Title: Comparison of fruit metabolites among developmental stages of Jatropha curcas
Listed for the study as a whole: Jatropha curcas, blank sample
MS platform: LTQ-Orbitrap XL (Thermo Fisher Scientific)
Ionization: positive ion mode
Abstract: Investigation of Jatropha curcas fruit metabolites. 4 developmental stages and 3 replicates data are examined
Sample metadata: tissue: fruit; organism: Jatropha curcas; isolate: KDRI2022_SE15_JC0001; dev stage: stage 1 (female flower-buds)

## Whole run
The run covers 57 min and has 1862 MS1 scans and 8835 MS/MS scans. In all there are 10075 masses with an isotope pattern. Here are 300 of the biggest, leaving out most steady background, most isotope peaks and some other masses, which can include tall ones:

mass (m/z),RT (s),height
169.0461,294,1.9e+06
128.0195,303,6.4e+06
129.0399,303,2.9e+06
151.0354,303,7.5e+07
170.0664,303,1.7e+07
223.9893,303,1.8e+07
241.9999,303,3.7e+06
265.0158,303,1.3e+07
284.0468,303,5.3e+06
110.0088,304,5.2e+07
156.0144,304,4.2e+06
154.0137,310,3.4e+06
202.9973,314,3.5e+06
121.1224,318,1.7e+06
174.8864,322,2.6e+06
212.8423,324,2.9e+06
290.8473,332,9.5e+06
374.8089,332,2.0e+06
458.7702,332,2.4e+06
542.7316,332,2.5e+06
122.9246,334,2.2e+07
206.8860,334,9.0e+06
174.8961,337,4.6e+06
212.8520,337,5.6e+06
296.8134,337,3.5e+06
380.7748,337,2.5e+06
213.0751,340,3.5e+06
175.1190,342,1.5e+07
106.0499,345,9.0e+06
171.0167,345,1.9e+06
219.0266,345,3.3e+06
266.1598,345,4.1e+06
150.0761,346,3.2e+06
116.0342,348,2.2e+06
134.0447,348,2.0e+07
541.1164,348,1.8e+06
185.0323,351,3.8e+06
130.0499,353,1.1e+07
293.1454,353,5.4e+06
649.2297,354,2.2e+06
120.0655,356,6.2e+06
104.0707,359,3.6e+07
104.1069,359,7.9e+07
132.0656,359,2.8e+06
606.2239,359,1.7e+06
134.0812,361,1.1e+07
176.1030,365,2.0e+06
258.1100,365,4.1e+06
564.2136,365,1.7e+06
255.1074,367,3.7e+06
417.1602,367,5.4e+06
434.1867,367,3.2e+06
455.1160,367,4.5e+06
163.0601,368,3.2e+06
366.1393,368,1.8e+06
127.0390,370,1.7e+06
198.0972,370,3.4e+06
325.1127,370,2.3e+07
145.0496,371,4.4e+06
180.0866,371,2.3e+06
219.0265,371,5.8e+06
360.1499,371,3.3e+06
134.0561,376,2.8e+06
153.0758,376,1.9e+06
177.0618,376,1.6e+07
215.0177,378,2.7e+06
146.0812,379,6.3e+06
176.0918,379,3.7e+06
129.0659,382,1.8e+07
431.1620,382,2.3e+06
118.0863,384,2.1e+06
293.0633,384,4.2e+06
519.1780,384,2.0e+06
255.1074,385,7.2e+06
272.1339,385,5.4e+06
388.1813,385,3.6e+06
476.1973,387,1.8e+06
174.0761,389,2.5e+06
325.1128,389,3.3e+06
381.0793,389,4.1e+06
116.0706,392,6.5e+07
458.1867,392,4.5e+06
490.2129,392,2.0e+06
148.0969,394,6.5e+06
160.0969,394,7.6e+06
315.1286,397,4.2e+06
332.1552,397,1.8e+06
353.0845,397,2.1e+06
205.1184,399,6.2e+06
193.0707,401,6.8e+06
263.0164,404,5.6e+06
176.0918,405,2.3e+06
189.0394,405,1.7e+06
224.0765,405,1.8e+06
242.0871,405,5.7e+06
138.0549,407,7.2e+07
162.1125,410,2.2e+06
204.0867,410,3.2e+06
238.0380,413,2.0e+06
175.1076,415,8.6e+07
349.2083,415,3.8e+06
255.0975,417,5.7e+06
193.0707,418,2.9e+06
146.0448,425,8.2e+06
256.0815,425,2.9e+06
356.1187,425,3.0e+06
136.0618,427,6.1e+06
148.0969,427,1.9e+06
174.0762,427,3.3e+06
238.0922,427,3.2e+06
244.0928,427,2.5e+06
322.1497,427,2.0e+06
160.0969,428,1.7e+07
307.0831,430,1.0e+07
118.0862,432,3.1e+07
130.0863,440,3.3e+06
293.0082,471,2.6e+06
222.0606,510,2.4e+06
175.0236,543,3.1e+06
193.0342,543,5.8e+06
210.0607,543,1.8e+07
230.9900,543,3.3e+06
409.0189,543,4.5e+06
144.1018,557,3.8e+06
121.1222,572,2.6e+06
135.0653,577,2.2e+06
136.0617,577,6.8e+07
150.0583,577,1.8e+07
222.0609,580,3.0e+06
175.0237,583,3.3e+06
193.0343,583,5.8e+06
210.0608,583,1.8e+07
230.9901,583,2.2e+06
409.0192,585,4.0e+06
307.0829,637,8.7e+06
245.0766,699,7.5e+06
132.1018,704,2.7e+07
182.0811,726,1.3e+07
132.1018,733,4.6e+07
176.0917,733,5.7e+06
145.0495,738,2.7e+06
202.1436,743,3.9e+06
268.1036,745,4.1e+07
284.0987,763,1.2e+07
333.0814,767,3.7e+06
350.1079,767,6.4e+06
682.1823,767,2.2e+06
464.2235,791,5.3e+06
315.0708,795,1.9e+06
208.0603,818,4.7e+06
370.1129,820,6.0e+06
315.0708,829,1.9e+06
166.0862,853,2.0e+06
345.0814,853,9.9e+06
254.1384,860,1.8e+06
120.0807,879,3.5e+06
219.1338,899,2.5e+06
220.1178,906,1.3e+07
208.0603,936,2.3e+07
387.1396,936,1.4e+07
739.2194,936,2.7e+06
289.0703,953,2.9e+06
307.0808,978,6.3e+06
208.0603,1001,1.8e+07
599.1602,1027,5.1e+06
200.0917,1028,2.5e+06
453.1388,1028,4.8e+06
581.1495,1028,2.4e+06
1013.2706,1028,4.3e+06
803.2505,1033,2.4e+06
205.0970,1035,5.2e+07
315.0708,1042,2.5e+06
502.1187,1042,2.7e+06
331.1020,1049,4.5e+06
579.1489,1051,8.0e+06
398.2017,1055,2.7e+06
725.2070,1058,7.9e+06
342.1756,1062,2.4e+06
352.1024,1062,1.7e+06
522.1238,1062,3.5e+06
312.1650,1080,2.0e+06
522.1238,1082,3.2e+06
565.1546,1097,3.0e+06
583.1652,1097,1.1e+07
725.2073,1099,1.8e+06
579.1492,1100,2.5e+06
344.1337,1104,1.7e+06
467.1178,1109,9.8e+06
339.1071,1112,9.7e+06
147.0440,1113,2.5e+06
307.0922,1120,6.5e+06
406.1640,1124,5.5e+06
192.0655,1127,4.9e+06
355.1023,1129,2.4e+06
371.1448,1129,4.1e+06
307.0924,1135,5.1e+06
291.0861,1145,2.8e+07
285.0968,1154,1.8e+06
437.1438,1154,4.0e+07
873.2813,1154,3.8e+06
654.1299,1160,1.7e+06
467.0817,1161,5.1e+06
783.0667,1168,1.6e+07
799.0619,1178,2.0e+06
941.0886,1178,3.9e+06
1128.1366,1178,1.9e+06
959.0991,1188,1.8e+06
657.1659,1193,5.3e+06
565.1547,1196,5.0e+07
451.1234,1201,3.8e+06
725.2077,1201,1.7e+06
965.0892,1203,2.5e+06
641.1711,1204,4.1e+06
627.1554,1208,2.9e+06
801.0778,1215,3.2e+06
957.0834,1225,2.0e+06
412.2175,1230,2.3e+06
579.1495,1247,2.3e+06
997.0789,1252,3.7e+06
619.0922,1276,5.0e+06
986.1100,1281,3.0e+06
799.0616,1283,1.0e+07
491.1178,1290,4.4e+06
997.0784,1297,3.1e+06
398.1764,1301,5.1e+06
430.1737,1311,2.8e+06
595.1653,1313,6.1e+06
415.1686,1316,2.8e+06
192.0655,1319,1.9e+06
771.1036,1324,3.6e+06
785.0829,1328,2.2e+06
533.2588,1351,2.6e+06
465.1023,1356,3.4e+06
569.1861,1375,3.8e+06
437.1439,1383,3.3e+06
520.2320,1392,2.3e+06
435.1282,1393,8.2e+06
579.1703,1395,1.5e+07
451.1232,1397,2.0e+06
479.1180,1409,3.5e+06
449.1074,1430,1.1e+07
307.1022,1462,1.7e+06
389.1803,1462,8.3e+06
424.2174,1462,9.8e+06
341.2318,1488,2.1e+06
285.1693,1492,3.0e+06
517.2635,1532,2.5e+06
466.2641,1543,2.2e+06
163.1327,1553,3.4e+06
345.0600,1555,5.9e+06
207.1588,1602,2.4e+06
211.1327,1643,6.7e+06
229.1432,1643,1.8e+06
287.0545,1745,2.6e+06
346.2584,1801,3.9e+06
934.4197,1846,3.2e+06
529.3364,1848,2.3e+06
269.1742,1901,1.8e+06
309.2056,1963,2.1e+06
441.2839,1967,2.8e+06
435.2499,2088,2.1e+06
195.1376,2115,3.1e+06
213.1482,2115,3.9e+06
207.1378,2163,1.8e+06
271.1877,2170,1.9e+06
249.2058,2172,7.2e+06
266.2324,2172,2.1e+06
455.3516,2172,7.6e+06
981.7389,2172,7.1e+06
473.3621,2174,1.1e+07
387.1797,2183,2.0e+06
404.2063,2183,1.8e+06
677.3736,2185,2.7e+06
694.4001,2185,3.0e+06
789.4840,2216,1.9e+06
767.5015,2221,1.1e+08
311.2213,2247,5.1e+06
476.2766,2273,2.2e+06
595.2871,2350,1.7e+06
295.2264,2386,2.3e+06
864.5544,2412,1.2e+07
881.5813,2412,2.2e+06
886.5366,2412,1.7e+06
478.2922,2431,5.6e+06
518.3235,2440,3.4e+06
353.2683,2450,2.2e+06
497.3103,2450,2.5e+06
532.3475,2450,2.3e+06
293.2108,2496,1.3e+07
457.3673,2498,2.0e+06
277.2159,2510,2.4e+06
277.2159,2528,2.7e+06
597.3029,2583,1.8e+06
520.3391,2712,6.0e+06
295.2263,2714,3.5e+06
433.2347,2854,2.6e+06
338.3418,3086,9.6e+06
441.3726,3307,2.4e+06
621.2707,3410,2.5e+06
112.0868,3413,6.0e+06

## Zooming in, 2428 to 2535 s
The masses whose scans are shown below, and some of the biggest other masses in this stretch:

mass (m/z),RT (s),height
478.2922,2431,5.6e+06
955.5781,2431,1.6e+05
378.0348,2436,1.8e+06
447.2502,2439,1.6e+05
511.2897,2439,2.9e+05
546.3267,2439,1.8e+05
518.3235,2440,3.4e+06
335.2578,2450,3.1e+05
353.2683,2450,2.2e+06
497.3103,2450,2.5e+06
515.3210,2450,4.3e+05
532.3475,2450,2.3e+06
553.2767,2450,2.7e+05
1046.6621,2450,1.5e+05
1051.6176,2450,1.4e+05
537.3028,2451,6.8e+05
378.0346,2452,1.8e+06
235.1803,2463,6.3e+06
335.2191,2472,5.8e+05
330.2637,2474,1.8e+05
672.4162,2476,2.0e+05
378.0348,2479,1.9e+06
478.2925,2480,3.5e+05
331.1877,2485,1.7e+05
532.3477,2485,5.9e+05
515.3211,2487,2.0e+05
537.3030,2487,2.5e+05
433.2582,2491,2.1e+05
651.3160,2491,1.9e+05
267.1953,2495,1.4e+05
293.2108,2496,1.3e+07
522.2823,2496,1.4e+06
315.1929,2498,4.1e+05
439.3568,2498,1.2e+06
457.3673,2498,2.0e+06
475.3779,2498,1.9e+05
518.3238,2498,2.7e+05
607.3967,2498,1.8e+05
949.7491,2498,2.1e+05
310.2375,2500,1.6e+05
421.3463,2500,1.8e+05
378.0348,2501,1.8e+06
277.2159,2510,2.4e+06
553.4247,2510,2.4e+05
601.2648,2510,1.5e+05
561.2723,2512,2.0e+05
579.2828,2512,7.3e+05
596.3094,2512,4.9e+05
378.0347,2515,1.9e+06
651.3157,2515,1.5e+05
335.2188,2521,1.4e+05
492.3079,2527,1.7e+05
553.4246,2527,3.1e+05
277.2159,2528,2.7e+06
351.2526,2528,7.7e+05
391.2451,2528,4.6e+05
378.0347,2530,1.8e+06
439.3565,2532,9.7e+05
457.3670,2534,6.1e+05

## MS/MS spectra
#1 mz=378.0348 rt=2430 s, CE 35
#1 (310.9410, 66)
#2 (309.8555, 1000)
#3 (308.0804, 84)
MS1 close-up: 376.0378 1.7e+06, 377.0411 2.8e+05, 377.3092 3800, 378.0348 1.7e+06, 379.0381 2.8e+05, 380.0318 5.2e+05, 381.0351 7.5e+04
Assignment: Reads as inorganic or metal-containing ion. This scan alone may not settle the call.

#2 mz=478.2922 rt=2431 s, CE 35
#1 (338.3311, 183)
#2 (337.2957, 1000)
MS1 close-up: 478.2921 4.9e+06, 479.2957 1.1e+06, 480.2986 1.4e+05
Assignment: Tentatively the lipid LPE 18:2 (C23H44NO7P, [M+H]+). This scan alone may not settle the call.

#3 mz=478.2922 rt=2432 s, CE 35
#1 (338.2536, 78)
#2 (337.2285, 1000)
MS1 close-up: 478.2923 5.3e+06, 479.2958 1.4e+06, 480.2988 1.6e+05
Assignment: Ion formula probably C23H45NO7P+. This scan alone may not settle the call.

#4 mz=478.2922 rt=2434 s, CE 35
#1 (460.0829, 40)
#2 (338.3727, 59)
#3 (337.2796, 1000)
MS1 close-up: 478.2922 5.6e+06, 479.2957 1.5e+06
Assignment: Ion formula probably C23H45NO7P+. This scan alone may not settle the call.

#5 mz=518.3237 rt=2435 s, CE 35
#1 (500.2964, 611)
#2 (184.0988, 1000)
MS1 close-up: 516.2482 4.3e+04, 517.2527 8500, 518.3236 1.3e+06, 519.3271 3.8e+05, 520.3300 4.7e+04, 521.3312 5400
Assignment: Composition C26H49NO7P+; not identified further. This scan alone may not settle the call. Some main peaks are unassigned, so the spectrum may be mixed.

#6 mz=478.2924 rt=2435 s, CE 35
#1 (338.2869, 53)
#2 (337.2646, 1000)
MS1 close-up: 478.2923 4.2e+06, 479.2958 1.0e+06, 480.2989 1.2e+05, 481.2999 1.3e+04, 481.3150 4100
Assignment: Ion formula probably C23H45NO7P+. This scan alone may not settle the call.

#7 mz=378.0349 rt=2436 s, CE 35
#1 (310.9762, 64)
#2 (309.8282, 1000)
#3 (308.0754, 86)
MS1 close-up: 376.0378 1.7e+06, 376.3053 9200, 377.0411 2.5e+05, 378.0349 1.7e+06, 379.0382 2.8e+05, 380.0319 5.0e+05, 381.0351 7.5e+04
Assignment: Reads as inorganic or metal-containing ion. This scan alone may not settle the call.

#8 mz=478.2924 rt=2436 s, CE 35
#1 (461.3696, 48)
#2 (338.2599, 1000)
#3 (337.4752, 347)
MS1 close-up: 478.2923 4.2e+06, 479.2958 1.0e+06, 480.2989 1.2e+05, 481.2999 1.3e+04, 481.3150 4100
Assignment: Tentatively the lipid LPE 18:2 (C23H44NO7P, [M+H]+). This scan alone may not settle the call.

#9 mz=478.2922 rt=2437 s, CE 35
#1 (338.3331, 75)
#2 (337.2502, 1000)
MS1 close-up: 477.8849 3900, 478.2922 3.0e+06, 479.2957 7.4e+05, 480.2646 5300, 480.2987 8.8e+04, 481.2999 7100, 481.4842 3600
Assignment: Ion formula probably C23H45NO7P+. This scan alone may not settle the call.
Assigned peaks: 337.2502 C17H38O4P+

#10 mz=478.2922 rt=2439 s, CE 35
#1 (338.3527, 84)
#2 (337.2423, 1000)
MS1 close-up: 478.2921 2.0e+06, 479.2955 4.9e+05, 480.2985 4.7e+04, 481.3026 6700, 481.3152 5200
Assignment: Ion formula probably C23H45NO7P+. This scan alone may not settle the call. Some main peaks are unassigned, so the spectrum may be mixed.

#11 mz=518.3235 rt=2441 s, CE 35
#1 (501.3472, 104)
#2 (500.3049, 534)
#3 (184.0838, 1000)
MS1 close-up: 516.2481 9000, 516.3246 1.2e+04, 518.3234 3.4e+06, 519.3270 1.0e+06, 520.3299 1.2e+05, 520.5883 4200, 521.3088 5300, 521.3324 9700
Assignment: Composition C26H49NO7P+; not identified further. This scan alone may not settle the call. Some main peaks are unassigned, so the spectrum may be mixed.

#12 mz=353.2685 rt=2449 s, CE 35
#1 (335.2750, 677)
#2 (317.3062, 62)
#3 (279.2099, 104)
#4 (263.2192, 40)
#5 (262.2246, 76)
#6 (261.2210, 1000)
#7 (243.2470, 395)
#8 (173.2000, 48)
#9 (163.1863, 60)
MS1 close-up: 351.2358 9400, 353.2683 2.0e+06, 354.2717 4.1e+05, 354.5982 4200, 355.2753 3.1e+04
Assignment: Composition C21H37O4+; not identified further. This scan alone may not settle the call.

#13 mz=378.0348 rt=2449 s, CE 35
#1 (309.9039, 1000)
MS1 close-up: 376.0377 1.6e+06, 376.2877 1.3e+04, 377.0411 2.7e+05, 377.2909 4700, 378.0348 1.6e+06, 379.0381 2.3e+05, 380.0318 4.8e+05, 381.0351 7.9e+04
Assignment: Reads as inorganic or metal-containing ion. This scan alone may not settle the call.

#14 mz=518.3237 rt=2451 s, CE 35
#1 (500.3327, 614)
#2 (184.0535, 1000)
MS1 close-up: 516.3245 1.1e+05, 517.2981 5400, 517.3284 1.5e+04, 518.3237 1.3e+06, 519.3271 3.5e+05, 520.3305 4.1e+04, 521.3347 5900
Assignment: Tentatively the lipid LPC 18:3 (C26H48NO7P, [M+H]+). This scan alone may not settle the call.

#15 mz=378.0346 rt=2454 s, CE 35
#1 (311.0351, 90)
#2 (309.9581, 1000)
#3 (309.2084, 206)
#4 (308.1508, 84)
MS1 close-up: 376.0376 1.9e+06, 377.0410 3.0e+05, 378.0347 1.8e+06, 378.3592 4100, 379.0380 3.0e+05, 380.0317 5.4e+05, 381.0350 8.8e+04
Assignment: Reads as inorganic or metal-containing ion. This scan alone may not settle the call.

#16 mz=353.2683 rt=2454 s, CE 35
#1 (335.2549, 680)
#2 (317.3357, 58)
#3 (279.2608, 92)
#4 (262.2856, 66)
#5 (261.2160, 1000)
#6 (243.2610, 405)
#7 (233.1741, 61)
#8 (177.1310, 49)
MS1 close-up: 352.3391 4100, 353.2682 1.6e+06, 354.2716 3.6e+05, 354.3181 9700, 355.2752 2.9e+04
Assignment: Composition C21H37O4+; not identified further. This scan alone may not settle the call. Some main peaks are unassigned, so the spectrum may be mixed.

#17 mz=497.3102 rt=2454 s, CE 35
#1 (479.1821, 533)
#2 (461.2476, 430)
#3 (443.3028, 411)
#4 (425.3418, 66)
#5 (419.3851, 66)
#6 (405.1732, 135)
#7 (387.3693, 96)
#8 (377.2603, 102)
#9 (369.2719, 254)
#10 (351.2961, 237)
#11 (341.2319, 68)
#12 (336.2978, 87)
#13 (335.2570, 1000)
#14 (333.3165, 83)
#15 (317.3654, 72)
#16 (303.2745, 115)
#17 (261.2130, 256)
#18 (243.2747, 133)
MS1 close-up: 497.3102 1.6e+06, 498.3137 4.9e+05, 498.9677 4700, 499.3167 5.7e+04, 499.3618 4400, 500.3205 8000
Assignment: Ion formula probably C27H45O8+. Some main peaks are unassigned, so the spectrum may be mixed.

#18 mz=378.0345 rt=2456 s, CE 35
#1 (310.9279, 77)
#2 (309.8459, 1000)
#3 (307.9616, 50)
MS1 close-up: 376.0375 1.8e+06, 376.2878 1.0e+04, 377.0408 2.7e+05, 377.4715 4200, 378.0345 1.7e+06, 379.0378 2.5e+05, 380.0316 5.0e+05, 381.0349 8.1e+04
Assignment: Reads as inorganic or metal-containing ion. This scan alone may not settle the call.

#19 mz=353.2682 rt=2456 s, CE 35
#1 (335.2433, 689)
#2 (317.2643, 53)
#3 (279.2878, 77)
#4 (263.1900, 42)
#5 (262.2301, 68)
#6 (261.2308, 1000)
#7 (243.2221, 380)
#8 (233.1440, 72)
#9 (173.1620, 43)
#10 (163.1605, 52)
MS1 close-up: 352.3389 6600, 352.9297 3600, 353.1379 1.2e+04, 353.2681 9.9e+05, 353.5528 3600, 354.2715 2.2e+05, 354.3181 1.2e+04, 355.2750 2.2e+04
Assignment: Composition C21H37O4+; not identified further. This scan alone may not settle the call. Some main peaks are unassigned, so the spectrum may be mixed.

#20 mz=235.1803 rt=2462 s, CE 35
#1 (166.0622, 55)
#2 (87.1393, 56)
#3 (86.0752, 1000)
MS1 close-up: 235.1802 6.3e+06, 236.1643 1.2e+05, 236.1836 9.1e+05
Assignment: Ion formula probably C14H23N2O+. Some main peaks are unassigned, so the spectrum may be mixed.

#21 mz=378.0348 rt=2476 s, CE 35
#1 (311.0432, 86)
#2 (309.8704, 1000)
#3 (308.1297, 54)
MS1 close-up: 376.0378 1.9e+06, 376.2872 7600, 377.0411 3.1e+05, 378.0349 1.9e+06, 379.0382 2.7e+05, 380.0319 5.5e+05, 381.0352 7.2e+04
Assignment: Reads as inorganic or metal-containing ion. This scan alone may not settle the call.

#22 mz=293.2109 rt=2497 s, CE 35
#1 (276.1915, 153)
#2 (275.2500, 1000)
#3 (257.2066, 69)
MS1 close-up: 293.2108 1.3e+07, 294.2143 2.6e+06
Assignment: Ion formula probably C18H29O3+. This scan alone may not settle the call. Some main peaks are unassigned, so the spectrum may be mixed.

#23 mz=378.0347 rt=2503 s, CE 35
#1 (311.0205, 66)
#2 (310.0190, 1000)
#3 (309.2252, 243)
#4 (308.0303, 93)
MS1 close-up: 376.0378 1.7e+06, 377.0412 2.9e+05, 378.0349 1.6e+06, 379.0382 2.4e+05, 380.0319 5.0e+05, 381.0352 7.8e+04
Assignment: Reads as inorganic or metal-containing ion. This scan alone may not settle the call.

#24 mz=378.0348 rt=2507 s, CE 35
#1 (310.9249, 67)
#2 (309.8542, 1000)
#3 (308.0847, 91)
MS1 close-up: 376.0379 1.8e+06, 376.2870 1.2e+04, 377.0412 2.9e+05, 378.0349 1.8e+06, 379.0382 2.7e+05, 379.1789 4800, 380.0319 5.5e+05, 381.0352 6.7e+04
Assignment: Reads as inorganic or metal-containing ion. This scan alone may not settle the call.

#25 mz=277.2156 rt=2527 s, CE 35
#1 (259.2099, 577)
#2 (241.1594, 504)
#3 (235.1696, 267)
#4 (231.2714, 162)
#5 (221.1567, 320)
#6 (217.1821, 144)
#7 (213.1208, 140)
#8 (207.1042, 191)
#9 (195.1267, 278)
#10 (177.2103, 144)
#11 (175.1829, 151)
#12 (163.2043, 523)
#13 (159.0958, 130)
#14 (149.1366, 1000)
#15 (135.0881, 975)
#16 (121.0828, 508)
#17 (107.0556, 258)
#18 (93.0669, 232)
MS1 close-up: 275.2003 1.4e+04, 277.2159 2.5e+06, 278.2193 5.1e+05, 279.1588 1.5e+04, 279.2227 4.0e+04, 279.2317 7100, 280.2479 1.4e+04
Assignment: Ion formula probably C18H29O2+. This spectrum alone may not be enough to confirm it. Some main peaks are unassigned, so the spectrum may be mixed.

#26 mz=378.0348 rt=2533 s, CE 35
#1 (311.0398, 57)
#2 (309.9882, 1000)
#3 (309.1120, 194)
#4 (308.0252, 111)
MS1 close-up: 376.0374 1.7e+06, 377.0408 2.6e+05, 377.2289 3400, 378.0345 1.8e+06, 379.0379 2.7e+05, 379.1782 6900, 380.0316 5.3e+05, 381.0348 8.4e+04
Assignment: Reads as inorganic or metal-containing ion. This scan alone may not settle the call.

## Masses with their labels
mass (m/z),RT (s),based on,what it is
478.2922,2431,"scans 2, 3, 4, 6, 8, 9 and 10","tentatively LPE 18:2, C23H44NO7P [M+H]+"
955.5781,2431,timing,probably [2M+H]+ of the molecule that gives 478.2922 (tentatively LPE 18:2)
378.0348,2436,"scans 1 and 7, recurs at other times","probably an inorganic or metal-containing ion (perhaps background, or a peak's tail)"
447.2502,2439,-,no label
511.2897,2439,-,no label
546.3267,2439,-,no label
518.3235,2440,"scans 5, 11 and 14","tentatively LPC 18:3, C26H48NO7P [M+H]+"
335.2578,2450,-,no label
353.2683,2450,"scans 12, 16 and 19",probably C21H37O4+
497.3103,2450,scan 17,tentatively C27H45O8+ (the spectrum may be mixed)
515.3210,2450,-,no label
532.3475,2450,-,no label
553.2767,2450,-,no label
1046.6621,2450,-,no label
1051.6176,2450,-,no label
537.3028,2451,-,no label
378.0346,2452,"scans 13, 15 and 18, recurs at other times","probably an inorganic or metal-containing ion (perhaps background, or a peak's tail)"
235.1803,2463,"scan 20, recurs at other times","tentatively C14H23N2O+ (the spectrum may be mixed) (perhaps background, or a peak's tail)"
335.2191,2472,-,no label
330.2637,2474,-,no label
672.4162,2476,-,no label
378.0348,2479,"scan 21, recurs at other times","probably an inorganic or metal-containing ion (perhaps background, or a peak's tail)"
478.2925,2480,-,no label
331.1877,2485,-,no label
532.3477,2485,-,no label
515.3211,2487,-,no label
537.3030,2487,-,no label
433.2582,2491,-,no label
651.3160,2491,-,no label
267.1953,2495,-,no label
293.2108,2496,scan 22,tentatively C18H29O3+ (the spectrum may be mixed)
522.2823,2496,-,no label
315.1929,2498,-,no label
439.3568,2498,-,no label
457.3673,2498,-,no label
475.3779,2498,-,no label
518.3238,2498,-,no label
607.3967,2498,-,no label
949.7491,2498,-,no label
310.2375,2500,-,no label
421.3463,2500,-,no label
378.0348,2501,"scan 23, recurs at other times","probably an inorganic or metal-containing ion (perhaps background, or a peak's tail)"
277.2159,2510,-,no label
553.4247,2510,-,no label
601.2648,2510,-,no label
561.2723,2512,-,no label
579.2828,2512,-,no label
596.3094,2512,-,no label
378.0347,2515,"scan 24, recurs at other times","probably an inorganic or metal-containing ion (perhaps background, or a peak's tail)"
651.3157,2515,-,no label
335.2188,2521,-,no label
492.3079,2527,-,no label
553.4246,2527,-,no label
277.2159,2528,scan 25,tentatively C18H29O2+ (the spectrum may be mixed)
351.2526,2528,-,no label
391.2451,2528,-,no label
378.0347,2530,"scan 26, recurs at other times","probably an inorganic or metal-containing ion (perhaps background, or a peak's tail)"
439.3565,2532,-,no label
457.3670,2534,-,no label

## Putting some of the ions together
- At 2431 s, 2 masses probably come from one molecule, tentatively LPE 18:2 (C23H44NO7P): 478.2922 [M+H]+ and 955.5781 [2M+H]+.